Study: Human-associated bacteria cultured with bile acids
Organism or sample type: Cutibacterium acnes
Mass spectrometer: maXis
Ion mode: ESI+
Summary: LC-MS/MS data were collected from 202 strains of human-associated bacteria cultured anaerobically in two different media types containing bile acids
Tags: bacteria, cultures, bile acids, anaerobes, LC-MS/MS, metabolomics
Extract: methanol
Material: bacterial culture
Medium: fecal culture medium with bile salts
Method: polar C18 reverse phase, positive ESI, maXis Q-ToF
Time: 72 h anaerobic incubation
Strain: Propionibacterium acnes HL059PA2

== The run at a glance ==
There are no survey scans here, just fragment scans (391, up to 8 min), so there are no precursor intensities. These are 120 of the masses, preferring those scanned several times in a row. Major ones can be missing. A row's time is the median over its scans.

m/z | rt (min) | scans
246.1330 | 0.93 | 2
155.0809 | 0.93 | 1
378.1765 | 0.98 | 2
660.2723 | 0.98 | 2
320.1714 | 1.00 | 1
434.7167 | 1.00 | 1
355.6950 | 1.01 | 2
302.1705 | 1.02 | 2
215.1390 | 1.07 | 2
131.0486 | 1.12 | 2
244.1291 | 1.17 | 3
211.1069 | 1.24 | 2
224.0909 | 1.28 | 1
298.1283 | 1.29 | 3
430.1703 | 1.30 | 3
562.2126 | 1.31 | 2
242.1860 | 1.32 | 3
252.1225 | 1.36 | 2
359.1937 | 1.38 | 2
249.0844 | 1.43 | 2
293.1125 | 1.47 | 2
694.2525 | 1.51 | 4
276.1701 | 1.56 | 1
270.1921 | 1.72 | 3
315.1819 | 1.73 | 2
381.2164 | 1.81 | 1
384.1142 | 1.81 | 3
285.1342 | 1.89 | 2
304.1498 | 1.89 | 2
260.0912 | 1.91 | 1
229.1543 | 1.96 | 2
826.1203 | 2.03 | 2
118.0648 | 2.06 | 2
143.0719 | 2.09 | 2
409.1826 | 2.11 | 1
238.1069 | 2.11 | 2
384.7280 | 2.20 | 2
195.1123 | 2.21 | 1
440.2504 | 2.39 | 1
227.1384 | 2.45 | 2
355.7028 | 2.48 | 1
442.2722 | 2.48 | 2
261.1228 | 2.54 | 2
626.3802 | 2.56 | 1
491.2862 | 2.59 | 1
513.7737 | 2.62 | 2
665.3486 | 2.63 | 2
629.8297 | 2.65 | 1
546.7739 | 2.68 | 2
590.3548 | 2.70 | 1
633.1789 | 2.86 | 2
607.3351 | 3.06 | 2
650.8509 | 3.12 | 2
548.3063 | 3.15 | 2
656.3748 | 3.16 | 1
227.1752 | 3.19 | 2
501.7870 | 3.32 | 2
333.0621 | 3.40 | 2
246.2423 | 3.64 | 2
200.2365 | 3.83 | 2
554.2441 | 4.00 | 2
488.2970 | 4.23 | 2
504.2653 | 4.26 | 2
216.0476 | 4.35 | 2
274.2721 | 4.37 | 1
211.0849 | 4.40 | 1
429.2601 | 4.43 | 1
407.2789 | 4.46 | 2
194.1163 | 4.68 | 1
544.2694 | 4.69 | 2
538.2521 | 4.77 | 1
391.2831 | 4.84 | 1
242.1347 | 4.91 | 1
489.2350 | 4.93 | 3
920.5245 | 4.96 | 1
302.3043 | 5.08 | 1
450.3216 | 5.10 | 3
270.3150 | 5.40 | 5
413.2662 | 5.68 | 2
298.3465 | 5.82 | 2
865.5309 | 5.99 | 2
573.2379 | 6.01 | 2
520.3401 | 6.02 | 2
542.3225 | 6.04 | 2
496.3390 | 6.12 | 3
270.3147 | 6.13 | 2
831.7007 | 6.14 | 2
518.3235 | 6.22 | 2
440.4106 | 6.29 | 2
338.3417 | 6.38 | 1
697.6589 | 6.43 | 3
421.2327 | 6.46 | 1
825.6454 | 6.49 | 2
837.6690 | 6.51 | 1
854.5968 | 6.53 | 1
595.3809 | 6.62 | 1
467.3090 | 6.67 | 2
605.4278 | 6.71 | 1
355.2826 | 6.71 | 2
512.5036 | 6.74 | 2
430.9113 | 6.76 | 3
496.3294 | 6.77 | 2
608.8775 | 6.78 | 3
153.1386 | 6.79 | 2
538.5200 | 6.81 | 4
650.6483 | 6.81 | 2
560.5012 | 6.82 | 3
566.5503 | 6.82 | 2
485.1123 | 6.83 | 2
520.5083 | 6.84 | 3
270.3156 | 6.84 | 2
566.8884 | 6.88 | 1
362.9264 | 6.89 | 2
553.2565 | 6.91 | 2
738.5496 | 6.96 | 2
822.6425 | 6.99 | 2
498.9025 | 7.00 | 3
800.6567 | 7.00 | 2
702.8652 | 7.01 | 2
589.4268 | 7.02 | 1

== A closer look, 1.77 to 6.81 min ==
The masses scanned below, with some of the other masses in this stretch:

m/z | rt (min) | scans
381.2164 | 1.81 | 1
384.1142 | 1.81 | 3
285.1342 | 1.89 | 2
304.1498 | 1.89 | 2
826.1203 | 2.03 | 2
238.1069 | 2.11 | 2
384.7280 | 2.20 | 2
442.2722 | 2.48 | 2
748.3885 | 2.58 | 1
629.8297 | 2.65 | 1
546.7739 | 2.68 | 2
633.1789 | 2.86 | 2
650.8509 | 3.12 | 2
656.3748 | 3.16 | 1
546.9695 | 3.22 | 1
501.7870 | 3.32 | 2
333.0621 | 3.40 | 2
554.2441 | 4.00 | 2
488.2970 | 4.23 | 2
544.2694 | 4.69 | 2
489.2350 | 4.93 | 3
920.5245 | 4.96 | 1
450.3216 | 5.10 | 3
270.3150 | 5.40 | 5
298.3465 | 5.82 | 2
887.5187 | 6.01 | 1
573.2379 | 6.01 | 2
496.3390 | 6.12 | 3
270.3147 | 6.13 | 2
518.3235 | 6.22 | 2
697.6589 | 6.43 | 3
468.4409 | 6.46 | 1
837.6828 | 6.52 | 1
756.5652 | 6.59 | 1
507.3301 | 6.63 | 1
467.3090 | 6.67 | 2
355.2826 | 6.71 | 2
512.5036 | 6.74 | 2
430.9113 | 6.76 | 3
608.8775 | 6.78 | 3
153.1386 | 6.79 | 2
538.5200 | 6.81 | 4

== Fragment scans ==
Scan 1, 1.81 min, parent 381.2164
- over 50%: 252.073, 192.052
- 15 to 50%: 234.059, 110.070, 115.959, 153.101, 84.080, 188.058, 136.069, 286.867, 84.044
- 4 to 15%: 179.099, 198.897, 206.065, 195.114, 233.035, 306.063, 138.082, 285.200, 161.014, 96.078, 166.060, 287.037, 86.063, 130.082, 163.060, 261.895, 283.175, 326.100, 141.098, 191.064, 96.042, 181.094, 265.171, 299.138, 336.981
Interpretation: Fragments with one fitting formula: 84.080 C5H10N+, 84.044 C4H6NO+. Commonly read as 84.080 (lysine or pipecolate immonium), 84.044 (glutamate or glutamine fragment), though other structures fit.

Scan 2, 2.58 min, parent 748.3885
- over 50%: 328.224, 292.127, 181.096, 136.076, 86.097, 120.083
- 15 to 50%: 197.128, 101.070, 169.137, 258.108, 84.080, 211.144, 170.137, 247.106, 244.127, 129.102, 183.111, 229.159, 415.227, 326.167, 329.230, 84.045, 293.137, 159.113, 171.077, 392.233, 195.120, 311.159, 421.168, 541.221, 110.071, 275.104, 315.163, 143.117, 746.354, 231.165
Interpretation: Tentatively CC(C)CC(NC(=O)C(NC(=O)C1CCCN1C(=O)C(CCC(=O)O)NC(=O)C(CCC(N)=O)NC(=O)C(N)Cc1ccc(O)cc1)C(C)C)C(=O)O or a related isomer (C35H53N7O11, [M+H]+). Class: Carboxylic acids and derivatives. A better scan would help confirm this.
Possible structures for C35H53N7O11 [M+H]+ (probability): CC(C)CC(NC(=O)C(NC(=O)C1CCCN1C(=O)C(CCC(=O)O)NC(=O)C(CCC(N)=O)NC(=O)C(N)Cc1ccc(O)cc1)C(C)C)C(=O)O (0.30) | something else (0.70)
Fragment ions: 84.080: C5H10N+ | 86.097: C5H12N+ | 101.070: C4H9N2O+ | 110.071: C5H8N3+ | 129.102: C6H13N2O+ | 136.076: C8H10NO+ | 143.117: C7H15N2O+ | 159.113: C7H15N2O2+ | 171.077: C7H11N2O3+ | 181.096: C9H13N2O2+ | 183.111: C9H15N2O2+ | 197.128: C10H17N2O2+ | 211.144: C11H19N2O2+ | 229.159: C16H21O+ | 247.106: C13H15N2O3+ | 292.127: C14H18N3O4+

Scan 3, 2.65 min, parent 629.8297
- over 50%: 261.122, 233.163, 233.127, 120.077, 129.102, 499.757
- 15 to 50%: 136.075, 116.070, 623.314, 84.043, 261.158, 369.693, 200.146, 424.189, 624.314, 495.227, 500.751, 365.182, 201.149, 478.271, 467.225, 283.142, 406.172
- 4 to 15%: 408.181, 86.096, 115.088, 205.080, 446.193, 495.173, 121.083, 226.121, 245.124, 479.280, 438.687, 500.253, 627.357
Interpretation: Fragments with one fitting formula: 129.102 C6H13N2O+, 116.070 C5H10NO2+, 86.096 C5H12N+, 84.043 C4H6NO+. Commonly read as 84.043 (glutamate or glutamine fragment), though other structures fit.

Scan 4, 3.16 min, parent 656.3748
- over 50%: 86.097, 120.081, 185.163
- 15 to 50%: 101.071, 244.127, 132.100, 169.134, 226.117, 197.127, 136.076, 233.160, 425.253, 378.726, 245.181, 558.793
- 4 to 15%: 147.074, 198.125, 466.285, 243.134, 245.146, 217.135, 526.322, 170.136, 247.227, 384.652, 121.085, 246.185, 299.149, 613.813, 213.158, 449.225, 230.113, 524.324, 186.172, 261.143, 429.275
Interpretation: Fragments with one fitting formula: 136.076 C8H10NO+, 120.081 C8H10N+, 101.071 C4H9N2O+, 86.097 C5H12N+. Commonly read as 136.076 (tyrosine immonium), 120.081 (phenylalanine immonium), 86.097 (leucine or isoleucine immonium), though other structures fit.

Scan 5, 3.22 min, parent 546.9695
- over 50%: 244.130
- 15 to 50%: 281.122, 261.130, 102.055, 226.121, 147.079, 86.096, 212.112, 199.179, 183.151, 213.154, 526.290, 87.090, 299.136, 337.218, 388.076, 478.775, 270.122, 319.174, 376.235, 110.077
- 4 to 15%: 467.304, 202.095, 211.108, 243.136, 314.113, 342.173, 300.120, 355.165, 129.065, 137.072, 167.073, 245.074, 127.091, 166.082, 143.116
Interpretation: Fragments with one fitting formula: 129.065 C5H9N2O2+, 102.055 C4H8NO2+, 87.090 C4H11N2+, 86.096 C5H12N+. Commonly read as 86.096 (leucine or isoleucine immonium), though other structures fit.

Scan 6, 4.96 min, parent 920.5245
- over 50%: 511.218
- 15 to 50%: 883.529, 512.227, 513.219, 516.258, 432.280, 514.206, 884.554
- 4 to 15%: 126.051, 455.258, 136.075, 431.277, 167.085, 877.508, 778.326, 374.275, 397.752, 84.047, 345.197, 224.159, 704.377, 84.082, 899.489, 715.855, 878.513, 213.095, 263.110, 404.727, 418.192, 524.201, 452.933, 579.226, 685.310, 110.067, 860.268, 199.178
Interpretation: Neutral losses: C2H2O to 878.513.

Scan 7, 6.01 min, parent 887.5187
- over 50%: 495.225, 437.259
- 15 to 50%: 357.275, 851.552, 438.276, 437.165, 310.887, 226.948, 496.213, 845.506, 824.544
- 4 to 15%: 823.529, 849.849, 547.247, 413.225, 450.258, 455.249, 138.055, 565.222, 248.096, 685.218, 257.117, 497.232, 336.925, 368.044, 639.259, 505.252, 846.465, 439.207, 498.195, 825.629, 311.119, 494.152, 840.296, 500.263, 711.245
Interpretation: Neutral losses: C2H2O to 845.506. Fragments with one fitting formula: 138.055 C7H8NO2+.

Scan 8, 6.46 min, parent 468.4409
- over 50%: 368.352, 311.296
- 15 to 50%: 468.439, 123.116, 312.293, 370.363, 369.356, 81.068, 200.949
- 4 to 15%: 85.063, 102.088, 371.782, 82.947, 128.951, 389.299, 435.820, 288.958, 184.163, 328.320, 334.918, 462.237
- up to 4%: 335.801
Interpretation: Ion formula probably C29H58NO3+.

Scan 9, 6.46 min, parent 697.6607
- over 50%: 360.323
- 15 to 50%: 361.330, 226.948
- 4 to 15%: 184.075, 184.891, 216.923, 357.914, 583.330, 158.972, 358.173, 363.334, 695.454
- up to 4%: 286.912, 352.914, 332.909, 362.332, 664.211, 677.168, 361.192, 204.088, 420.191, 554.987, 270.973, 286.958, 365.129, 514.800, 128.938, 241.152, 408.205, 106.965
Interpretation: Ion formula C44H86N2NaO2+; adduct and structure open. A better scan would help confirm this.

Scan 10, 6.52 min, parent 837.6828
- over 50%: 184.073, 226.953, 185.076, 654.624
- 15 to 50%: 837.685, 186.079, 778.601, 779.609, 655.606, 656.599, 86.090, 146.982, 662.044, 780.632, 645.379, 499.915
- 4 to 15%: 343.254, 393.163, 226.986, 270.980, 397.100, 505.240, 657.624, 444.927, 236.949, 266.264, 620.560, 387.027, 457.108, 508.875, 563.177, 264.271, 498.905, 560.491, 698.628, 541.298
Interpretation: Ion formula probably C49H94N2O6P+. A better scan would help confirm this.

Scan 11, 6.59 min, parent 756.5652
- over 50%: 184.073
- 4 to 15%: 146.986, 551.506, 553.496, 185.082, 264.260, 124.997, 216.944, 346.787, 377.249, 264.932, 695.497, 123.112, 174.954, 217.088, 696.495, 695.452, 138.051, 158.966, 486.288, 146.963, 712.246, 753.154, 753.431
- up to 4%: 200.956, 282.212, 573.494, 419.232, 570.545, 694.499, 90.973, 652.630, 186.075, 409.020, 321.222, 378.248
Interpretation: Tentatively the lipid SM 36:5;O3 (C41H75N2O7P, [M+NH4]+).
Fragment ions: 124.997: C4HN2O3+ | 174.954: C3N2O5P+ | 184.073: C5H15NO4P+ | 553.496: C38H65O2+ | 695.497: C40H72O7P+ loss of CH7N3 | 696.495: C39H71NO7P+ loss of C2H8N2

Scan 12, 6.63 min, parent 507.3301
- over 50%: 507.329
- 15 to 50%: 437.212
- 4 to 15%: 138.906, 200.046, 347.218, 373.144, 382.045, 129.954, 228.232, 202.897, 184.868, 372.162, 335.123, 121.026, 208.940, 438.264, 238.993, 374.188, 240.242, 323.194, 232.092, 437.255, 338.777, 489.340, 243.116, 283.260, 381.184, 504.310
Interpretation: Ion formula probably C29H47O7+. A better scan would help confirm this.

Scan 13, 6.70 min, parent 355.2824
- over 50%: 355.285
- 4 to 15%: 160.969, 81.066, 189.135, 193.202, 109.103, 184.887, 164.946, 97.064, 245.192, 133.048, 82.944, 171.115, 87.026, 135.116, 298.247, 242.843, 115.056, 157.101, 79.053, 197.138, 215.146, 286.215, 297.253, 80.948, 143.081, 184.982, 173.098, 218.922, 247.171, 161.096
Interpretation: Ion formula probably C21H39O4+. A better scan would help confirm this.

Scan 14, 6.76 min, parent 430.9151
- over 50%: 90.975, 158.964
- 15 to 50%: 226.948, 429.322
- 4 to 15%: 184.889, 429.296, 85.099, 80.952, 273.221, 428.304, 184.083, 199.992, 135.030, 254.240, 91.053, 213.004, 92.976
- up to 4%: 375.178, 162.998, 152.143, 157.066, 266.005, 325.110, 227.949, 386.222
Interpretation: Reads as salt cluster ion.

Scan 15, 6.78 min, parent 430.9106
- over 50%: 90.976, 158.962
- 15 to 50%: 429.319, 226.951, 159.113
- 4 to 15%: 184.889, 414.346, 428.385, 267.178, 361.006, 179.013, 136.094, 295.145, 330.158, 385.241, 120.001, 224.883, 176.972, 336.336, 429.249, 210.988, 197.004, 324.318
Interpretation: Reads as salt cluster ion.

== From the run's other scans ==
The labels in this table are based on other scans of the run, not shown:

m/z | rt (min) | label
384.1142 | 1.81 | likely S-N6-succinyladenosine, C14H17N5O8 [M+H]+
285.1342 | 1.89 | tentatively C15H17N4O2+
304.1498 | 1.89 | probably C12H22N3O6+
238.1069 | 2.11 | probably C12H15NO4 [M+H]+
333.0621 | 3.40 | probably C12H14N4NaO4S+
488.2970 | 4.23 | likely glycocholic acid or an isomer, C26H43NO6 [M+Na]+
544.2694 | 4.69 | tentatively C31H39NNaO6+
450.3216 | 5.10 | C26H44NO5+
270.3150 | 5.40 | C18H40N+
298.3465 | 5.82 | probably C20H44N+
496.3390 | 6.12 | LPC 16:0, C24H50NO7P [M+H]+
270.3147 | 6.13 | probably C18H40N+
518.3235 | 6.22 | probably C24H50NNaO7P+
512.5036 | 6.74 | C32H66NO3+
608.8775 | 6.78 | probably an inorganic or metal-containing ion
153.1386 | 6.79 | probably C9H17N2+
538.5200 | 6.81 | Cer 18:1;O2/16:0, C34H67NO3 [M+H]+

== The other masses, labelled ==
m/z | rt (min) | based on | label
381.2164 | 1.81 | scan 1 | unknown
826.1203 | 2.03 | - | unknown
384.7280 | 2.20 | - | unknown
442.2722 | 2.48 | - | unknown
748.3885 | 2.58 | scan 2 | tentatively CC(C)CC(NC(=O)C(NC(=O)C1CCCN1C(=O)C(CCC(=O)O)NC(=O)C(CCC(N)=O)NC(=O)C(N)Cc1ccc(O)cc1)C(C)C)C(=O)O or an isomer, C35H53N7O11 [M+H]+
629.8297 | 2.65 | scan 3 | unknown
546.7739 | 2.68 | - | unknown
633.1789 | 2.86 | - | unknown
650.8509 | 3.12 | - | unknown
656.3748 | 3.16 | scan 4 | unknown
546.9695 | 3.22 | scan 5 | unknown
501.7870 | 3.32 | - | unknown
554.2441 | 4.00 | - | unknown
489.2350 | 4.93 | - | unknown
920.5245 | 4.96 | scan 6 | unknown
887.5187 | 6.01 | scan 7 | unknown
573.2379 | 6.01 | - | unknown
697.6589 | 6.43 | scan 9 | probably C44H86N2NaO2+
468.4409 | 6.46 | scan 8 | tentatively C29H58NO3+
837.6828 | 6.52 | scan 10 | tentatively C49H94N2O6P+
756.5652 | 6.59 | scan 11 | tentatively SM 36:5;O3, C41H75N2O7P [M+NH4]+
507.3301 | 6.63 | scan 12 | tentatively C29H47O7+
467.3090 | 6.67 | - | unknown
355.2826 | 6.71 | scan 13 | tentatively C21H39O4+
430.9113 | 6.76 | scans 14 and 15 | probably a salt cluster ion